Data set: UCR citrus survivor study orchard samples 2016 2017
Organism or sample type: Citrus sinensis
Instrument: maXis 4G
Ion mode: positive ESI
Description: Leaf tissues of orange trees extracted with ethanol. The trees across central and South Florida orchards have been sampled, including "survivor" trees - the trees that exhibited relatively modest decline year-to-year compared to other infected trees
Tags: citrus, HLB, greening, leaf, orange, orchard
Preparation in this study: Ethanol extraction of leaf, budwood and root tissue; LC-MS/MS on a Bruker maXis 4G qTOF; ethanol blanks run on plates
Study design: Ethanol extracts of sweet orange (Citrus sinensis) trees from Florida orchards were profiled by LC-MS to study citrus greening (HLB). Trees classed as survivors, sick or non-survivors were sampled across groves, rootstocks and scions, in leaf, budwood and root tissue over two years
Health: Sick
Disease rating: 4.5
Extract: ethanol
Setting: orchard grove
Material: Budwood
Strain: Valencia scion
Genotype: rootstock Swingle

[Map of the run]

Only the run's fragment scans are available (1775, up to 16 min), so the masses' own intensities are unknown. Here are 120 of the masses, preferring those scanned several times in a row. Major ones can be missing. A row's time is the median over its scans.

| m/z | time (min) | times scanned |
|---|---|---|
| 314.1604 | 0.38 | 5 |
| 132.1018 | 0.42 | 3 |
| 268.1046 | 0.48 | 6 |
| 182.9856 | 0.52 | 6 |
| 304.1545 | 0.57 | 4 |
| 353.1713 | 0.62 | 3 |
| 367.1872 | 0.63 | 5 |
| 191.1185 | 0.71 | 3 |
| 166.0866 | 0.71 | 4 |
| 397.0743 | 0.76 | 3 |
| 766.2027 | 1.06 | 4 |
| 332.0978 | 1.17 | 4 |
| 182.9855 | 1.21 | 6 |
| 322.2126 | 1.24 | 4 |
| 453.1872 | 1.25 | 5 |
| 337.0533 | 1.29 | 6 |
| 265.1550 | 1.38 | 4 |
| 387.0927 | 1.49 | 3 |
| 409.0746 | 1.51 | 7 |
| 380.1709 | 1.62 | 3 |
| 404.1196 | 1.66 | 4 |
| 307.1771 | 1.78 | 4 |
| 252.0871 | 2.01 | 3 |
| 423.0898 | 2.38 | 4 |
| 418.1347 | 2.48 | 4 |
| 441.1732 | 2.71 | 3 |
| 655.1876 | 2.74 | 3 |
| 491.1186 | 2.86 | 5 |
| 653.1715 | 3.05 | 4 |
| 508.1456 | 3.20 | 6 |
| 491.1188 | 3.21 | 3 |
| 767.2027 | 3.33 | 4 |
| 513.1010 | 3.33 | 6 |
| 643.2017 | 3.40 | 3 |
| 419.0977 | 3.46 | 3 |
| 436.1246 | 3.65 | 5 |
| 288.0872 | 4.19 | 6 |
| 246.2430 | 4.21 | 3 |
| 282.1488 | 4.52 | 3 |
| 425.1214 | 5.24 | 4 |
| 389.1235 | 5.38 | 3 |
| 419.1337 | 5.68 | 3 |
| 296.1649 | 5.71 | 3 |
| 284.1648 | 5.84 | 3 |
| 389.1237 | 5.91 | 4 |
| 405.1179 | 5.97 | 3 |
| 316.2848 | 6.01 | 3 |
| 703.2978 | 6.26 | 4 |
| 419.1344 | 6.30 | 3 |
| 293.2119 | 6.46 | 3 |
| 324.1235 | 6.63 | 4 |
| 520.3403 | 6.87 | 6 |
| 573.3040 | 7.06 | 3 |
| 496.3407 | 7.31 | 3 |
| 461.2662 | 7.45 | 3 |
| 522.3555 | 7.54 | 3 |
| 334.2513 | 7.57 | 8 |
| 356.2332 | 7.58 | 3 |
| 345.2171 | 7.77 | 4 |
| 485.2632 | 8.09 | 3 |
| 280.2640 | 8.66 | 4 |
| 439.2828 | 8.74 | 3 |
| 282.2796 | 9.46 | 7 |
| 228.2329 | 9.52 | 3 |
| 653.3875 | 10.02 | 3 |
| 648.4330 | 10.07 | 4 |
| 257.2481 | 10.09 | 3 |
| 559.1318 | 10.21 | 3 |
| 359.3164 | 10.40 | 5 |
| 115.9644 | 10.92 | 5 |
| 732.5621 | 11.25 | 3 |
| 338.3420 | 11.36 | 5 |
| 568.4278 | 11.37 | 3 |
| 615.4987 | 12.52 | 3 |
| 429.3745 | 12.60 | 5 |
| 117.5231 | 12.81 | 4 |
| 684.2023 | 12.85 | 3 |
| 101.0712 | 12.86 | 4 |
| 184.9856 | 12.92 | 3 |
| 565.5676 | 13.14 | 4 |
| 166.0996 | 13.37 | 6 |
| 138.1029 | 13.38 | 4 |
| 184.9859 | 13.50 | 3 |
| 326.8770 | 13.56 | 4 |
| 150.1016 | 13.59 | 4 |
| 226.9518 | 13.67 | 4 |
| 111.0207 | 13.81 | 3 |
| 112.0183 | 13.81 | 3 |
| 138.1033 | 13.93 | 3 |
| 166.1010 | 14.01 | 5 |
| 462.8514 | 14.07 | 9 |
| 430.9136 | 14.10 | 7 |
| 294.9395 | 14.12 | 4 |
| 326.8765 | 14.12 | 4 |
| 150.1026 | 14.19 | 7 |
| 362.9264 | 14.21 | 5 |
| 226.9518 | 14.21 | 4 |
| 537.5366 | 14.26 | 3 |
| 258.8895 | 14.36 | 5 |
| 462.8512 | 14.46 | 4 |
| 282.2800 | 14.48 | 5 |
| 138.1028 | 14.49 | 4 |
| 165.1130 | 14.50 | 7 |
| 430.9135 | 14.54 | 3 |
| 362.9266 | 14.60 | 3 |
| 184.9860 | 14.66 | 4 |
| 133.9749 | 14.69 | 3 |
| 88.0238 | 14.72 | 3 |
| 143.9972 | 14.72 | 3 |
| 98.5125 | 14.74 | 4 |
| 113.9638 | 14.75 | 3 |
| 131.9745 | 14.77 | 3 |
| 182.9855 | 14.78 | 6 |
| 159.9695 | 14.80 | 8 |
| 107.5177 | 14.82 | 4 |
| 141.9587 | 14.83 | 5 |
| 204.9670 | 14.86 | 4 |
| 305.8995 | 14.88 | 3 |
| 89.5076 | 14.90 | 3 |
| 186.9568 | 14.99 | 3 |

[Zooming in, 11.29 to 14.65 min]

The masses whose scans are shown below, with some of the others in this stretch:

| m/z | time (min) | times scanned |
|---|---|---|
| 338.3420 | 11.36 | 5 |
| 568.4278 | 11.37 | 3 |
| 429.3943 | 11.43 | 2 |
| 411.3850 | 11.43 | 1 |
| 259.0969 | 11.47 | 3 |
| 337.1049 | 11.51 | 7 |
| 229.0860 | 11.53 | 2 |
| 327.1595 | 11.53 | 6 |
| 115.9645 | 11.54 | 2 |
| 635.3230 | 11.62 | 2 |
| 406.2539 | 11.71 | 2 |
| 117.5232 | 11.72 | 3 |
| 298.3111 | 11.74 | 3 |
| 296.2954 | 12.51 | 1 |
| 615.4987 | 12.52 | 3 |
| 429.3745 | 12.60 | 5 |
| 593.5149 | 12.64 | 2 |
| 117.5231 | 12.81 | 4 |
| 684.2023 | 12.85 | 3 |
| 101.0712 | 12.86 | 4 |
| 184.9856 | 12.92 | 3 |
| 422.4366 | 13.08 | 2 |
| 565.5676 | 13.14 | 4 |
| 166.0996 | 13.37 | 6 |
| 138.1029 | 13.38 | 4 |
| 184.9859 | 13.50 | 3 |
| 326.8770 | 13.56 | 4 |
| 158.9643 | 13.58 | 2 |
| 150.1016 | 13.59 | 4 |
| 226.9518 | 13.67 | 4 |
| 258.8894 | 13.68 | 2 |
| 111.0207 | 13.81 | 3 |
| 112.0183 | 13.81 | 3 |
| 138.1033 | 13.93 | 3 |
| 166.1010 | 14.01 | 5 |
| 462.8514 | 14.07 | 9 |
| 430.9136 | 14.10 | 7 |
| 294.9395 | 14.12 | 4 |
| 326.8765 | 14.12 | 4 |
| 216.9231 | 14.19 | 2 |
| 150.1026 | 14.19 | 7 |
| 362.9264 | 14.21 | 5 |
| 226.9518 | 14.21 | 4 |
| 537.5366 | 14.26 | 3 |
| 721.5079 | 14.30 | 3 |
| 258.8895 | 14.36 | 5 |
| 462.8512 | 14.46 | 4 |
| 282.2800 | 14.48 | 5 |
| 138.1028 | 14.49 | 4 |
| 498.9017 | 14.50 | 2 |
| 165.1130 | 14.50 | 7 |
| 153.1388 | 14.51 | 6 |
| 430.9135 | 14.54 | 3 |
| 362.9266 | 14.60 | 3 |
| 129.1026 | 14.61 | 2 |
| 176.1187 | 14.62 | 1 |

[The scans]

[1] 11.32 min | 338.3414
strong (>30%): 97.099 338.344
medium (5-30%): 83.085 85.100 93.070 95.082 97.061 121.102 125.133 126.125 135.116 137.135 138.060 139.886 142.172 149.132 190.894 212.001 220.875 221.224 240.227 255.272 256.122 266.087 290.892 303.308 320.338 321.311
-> The ion is C22H44NO+.

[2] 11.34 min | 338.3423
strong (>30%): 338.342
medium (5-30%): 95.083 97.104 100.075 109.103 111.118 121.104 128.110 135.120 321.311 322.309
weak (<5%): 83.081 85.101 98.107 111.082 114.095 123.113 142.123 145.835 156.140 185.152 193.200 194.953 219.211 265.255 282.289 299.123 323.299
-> The ion is C22H44NO+.

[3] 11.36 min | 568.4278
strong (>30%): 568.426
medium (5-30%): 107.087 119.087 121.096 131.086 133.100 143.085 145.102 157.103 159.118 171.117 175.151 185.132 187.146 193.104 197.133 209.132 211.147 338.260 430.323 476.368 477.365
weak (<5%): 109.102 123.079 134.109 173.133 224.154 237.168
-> Precursor loses C3H9NO2 to 477.365. Low-mass fragments fit 173.133 C13H17+, 171.117 C13H15+, 159.118 C12H15+, 145.102 C11H13+, 131.086 C10H11+, 121.096 C4H13N2O2+, 119.087 C9H11+, 109.102 C8H13+.

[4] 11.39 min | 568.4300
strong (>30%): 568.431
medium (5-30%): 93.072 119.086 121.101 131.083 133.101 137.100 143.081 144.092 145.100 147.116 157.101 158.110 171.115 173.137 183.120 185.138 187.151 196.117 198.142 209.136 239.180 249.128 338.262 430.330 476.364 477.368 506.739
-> Precursor loses C3H9NO2 to 477.368. Low-mass fragments fit 157.101 C12H13+, 133.101 C10H13+, 121.101 C9H13+, 119.086 C9H11+.

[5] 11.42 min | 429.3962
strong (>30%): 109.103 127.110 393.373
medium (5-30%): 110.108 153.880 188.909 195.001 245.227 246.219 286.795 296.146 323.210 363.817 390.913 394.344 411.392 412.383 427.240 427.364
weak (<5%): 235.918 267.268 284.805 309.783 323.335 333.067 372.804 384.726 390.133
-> Ion formula probably C26H53O4+. A better scan would help confirm this.

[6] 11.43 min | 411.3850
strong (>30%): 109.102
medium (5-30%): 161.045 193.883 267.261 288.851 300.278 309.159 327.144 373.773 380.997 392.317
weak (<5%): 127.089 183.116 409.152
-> C26H51O3+; most likely C26H50O3 as [M+H]+. No structure assigned. A better scan would help confirm this.
Fragment ions:
109.102 C8H13+

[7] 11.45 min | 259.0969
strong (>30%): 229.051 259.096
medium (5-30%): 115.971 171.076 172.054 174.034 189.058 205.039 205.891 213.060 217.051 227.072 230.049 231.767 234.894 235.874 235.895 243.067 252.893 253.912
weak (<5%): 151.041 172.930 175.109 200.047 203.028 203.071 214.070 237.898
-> Ion formula probably C15H15O4+.

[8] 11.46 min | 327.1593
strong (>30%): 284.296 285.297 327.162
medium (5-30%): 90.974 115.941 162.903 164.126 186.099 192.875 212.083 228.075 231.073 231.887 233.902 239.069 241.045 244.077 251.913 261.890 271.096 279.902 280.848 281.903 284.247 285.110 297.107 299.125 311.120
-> Precursor loses C4H8 to 271.096.

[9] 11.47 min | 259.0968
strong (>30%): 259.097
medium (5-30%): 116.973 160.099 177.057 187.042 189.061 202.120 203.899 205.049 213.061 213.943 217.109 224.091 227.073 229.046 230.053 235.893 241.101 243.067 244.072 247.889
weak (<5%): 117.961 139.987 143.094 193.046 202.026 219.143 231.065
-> Ion formula probably C15H15O4+.

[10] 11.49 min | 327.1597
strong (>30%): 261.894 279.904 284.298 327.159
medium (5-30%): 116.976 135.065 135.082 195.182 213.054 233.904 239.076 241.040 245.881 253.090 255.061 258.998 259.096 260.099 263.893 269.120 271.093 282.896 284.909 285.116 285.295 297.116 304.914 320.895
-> Ion formula probably C20H23O4+. A better scan would help confirm this. Some main peaks are unassigned, so the spectrum may be mixed.

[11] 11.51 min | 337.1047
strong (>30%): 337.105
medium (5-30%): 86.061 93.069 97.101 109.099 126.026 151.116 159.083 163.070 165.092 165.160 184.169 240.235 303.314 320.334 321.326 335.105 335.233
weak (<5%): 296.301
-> Low-mass fragments fit 97.101 C7H13+, 86.061 C4H8NO+.

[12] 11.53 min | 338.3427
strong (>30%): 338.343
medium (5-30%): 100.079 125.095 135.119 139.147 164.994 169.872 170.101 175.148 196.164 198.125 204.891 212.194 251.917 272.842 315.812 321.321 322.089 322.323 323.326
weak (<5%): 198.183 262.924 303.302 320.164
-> Ion formula probably C22H44NO+. A better scan would help confirm this.

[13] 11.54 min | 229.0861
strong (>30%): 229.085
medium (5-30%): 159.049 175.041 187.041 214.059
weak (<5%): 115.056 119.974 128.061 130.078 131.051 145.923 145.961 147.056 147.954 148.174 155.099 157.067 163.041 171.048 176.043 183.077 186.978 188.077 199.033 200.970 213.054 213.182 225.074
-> The ion is C14H13O3+.

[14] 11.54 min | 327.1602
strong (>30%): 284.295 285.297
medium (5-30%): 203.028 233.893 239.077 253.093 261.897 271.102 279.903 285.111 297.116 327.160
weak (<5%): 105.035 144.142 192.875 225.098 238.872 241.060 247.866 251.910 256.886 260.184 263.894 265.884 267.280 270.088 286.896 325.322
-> Ion formula probably C20H23O4+. Some main peaks are unassigned, so the spectrum may be mixed.

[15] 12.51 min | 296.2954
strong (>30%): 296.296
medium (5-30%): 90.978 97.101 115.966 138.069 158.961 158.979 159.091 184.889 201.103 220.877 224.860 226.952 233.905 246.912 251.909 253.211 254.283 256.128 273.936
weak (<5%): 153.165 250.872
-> Low-mass fragments fit 153.165 C11H21+, 97.101 C7H13+.

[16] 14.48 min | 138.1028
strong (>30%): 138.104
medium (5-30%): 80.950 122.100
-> The ion is C7H12N3+. A better scan would help confirm this.

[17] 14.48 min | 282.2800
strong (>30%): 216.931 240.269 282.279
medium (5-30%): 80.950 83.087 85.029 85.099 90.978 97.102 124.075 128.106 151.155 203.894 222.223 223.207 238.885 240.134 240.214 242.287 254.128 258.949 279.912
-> Ion formula probably C18H36NO+.

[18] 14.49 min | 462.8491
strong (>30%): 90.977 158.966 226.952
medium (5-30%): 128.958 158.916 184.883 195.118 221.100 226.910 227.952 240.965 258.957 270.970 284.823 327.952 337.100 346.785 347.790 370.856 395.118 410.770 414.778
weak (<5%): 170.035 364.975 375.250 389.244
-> Likely inorganic or metal-containing ion.

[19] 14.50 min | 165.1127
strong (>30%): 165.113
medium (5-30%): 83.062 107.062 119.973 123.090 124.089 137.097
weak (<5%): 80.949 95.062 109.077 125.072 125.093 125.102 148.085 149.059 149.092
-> The ion is C8H13N4+. A better scan would help confirm this.

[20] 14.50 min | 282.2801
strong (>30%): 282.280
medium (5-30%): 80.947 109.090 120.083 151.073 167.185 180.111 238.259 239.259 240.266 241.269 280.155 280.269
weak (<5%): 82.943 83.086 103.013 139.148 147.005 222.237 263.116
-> Ion formula probably C18H36NO+. A better scan would help confirm this.

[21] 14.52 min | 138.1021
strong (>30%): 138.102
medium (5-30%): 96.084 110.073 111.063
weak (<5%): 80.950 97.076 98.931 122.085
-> The ion is C7H12N3+. A better scan would help confirm this.

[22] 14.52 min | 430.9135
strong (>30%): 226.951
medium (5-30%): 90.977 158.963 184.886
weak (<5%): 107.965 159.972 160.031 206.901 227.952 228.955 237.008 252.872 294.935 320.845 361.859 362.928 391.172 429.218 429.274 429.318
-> Likely salt cluster ion.

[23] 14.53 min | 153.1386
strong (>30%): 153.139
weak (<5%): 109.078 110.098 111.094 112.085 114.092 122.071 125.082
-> The ion is C9H17N2+. A better scan would help confirm this.

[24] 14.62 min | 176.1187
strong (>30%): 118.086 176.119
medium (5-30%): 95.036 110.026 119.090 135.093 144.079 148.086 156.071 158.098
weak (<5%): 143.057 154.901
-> Ion formula probably C10H14N3+. A better scan would help confirm this.

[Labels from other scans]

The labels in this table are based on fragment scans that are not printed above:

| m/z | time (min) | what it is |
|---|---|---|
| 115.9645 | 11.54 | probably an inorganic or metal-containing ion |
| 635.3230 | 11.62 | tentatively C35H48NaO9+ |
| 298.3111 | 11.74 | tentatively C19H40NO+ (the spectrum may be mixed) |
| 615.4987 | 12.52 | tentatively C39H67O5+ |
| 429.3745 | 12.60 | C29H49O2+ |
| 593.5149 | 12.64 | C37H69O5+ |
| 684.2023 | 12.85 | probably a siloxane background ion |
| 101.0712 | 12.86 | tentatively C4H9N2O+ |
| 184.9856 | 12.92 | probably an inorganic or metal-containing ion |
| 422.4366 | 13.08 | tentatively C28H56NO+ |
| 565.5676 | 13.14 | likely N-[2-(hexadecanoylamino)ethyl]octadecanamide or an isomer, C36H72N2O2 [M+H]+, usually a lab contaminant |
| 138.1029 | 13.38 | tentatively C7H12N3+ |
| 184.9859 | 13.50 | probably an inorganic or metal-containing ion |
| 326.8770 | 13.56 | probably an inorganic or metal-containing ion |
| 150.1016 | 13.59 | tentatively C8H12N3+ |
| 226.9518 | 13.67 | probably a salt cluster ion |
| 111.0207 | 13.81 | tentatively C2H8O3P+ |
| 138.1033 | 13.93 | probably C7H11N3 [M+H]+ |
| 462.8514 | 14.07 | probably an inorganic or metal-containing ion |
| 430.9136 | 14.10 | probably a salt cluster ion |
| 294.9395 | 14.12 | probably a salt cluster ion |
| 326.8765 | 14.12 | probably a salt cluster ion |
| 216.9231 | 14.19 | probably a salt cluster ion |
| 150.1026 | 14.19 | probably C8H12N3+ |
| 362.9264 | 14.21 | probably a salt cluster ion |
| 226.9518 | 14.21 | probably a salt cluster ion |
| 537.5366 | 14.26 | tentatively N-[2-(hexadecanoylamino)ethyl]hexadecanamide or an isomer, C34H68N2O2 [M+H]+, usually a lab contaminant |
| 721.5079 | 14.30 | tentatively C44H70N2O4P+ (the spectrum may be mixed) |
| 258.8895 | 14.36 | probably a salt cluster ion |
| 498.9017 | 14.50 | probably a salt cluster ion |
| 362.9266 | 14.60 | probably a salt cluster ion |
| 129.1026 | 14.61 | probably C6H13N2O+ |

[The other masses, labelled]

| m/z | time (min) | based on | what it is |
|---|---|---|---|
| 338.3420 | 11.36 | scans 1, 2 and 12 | probably C22H44NO+ |
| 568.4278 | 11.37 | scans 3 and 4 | unknown |
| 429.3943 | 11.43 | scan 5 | tentatively C26H53O4+ |
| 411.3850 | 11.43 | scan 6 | probably C26H50O3 [M+H]+ |
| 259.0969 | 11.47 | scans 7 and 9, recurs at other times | tentatively C15H15O4+ (perhaps background, or a peak's tail) |
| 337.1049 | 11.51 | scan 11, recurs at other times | unknown (perhaps background, or a peak's tail) |
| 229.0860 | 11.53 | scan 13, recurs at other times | probably C14H13O3+ (perhaps background, or a peak's tail) |
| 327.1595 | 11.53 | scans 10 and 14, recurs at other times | tentatively C20H23O4+ (the spectrum may be mixed) (perhaps background, or a peak's tail) |
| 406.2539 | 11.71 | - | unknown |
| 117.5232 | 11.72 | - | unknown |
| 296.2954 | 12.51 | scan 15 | unknown |
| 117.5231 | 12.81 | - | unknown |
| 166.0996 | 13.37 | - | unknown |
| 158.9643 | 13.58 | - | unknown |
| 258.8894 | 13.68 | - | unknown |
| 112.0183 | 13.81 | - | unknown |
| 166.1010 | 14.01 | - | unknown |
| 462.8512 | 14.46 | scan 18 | probably an inorganic or metal-containing ion |
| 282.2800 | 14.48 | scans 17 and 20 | tentatively C18H36NO+ |
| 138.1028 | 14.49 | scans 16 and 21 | probably C7H12N3+ |
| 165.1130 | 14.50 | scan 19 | probably C8H13N4+ |
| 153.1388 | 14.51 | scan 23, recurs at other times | probably C9H17N2+ (perhaps background, or a peak's tail) |
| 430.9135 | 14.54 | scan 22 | probably a salt cluster ion |
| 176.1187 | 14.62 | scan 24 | tentatively C10H14N3+ |